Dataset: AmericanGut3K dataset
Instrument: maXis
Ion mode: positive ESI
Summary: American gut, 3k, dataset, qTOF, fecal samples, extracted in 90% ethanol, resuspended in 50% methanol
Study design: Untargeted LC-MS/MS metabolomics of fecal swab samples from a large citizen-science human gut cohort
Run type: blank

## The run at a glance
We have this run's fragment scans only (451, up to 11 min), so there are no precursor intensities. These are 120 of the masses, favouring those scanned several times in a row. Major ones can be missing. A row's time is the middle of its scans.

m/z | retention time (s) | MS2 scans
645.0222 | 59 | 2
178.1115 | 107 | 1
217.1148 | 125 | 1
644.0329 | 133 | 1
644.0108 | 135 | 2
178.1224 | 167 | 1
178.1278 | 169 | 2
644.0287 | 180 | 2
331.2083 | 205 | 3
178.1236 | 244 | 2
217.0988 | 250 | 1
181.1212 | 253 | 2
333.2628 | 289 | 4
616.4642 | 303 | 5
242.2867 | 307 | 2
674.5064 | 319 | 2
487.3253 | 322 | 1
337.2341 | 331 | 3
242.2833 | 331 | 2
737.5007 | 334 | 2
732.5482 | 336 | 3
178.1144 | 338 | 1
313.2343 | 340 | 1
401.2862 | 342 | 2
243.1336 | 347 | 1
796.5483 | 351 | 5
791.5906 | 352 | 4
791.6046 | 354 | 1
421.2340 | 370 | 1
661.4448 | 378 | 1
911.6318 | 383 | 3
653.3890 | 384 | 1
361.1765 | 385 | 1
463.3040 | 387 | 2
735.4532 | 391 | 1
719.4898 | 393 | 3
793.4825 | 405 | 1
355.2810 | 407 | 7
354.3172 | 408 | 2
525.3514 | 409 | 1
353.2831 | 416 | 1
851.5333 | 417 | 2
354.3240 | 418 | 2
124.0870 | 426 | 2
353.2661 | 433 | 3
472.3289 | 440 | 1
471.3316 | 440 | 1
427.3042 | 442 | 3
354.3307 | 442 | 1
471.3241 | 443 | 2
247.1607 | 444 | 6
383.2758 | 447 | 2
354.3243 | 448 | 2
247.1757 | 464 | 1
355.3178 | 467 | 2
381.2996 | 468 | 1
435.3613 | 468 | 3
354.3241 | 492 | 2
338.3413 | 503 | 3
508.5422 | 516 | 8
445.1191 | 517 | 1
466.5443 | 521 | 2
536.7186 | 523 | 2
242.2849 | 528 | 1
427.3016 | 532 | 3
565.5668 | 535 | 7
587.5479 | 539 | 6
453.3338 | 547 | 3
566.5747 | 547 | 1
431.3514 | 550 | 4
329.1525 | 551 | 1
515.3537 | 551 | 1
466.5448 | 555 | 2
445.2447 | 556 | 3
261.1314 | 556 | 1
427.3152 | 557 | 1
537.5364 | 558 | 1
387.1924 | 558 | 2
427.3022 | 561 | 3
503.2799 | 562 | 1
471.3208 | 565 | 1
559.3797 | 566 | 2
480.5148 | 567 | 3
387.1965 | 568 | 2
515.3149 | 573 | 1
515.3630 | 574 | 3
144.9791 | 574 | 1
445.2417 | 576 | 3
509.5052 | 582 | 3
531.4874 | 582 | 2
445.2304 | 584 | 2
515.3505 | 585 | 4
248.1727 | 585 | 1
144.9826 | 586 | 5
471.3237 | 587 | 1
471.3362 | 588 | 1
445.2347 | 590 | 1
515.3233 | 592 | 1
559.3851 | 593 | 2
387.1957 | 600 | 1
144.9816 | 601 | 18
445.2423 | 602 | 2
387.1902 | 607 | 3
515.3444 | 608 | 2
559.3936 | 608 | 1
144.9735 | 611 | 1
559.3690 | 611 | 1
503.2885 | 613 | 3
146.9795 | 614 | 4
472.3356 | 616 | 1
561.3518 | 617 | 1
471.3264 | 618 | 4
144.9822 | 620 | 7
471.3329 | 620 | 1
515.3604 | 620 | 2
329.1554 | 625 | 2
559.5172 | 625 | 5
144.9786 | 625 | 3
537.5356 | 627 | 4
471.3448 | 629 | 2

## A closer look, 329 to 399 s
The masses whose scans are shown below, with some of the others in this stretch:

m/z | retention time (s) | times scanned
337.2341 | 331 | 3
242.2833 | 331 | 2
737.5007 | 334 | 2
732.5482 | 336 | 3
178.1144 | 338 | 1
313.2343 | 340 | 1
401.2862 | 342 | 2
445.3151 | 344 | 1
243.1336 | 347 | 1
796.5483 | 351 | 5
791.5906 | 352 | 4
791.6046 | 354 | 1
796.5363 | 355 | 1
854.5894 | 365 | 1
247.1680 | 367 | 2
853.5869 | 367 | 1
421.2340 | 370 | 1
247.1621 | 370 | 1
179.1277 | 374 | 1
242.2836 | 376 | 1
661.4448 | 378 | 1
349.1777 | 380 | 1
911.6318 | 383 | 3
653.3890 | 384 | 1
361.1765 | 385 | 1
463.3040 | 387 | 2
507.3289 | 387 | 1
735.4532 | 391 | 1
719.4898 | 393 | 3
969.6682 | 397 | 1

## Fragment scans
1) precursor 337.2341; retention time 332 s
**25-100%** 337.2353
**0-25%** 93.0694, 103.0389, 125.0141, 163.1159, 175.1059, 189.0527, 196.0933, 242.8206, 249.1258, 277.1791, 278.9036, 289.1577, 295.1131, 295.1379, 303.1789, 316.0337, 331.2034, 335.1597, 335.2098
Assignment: Tentative composition C18H34NaO4+. A better scan would help confirm this.

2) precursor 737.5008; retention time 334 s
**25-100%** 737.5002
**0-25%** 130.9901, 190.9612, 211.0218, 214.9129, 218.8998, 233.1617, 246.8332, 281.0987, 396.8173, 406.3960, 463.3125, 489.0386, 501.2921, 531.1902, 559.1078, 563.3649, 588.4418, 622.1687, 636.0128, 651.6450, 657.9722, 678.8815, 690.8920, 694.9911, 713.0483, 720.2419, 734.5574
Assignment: The ion is C36H74NaO13+. Another ion of the same compound would help confirm this.

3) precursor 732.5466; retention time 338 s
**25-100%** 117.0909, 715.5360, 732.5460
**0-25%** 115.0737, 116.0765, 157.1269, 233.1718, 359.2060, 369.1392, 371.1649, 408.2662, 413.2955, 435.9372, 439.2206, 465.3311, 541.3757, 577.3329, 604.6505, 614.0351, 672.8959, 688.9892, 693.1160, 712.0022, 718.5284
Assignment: Tentative composition C36H78NO13+. A better scan would help confirm this.

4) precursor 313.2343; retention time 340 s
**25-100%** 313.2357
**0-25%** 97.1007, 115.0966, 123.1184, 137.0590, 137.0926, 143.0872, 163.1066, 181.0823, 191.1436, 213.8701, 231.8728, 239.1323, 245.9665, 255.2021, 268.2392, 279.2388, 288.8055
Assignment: Tentative composition C16H34NaO4+. Another ion of the same compound would help confirm this.

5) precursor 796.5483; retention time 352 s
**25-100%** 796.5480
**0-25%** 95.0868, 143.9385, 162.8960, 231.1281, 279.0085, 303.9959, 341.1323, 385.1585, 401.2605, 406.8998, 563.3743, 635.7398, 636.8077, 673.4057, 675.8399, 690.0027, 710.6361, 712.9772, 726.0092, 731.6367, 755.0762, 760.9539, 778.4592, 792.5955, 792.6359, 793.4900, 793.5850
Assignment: Tentative composition C42H80NNaO9P+. Another ion of the same compound would help confirm this.

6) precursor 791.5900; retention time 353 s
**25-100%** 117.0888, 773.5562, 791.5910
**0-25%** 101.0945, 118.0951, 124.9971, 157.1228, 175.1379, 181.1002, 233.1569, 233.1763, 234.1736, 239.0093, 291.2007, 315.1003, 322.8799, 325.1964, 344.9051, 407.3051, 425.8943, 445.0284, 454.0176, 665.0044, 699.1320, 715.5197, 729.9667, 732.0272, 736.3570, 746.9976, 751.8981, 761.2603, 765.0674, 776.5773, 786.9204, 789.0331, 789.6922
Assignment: Tentative composition C42H84N2O9P+. A better scan would help confirm this.

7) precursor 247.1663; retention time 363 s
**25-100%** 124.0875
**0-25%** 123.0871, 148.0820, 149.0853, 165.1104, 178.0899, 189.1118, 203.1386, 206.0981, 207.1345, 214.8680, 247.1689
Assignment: Tentative composition C12H19N6+. A better scan would help confirm this. Estimated probability 0.79.
Peak assignments:
- 247.1689 C12H19N6+ precursor
- 207.1345 C9H15N6+ (C3H4 lost)
- 124.0875 C6H10N3+ (C6H9N3 lost)

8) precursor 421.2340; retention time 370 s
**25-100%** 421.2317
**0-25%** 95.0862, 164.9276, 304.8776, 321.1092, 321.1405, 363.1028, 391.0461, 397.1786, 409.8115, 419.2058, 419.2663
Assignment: The ion is C18H39NaO7P+. A better scan would help confirm this.

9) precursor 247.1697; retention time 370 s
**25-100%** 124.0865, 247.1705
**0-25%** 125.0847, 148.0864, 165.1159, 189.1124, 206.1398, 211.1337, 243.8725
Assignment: Tentative composition C16H23O2+. A better scan would help confirm this. Much of the strong signal is not assigned to this ion.

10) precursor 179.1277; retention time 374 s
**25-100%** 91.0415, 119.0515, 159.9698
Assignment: Tentative composition C8H19O4+.

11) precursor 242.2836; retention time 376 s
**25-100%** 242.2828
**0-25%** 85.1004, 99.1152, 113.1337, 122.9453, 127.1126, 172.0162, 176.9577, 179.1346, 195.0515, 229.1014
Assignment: The ion is C16H36N+.

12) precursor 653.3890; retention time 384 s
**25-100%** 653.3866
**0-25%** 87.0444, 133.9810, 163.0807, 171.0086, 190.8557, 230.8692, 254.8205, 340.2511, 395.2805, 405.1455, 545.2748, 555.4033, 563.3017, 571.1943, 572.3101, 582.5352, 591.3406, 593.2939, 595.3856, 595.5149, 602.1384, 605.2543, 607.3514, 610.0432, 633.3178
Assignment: Tentative composition C33H58NaO11+. Another ion of the same compound would help confirm this.

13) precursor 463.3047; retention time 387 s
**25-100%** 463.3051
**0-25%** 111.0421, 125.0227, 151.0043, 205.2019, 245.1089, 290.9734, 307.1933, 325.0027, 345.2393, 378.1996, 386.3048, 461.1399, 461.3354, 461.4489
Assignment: Tentative composition C25H44NaO6+. Another ion of the same compound would help confirm this.

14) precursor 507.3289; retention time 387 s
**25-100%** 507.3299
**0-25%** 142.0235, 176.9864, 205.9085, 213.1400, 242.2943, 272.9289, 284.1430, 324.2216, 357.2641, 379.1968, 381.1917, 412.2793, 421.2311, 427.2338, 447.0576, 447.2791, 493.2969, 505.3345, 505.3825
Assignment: The ion is C27H48NaO7+. A better scan would help confirm this.

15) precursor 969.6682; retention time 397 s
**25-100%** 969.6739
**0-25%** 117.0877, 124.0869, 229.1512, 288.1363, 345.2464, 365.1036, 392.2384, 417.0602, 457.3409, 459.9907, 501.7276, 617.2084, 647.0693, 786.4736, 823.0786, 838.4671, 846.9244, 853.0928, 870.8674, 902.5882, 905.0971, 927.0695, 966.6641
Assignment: Tentative composition C48H98NaO17+. Another ion of the same compound would help confirm this.

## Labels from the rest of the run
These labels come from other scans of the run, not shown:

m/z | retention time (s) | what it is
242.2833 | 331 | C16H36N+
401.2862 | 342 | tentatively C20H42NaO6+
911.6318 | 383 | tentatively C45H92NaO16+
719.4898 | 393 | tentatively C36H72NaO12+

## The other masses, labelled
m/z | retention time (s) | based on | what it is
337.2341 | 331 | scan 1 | tentatively C18H34NaO4+
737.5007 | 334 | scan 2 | probably C36H74NaO13+
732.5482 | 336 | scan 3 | tentatively C36H78NO13+
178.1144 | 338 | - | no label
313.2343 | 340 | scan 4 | tentatively C16H34NaO4+
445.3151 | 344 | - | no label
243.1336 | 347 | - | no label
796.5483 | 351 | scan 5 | tentatively C42H80NNaO9P+
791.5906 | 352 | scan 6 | tentatively C42H84N2O9P+
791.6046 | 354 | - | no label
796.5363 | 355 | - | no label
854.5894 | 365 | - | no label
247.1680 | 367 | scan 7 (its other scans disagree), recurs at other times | tentatively C12H19N6+ (perhaps background, or a peak's tail)
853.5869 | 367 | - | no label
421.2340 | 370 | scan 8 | probably C18H39NaO7P+
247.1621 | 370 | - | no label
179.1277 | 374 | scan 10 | tentatively C8H19O4+
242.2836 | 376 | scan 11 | probably C16H36N+
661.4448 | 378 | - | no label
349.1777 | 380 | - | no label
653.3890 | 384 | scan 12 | tentatively C33H58NaO11+
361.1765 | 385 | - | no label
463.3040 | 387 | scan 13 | tentatively C25H44NaO6+
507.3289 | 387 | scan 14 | probably C27H48NaO7+
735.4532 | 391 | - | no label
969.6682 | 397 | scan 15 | tentatively C48H98NaO17+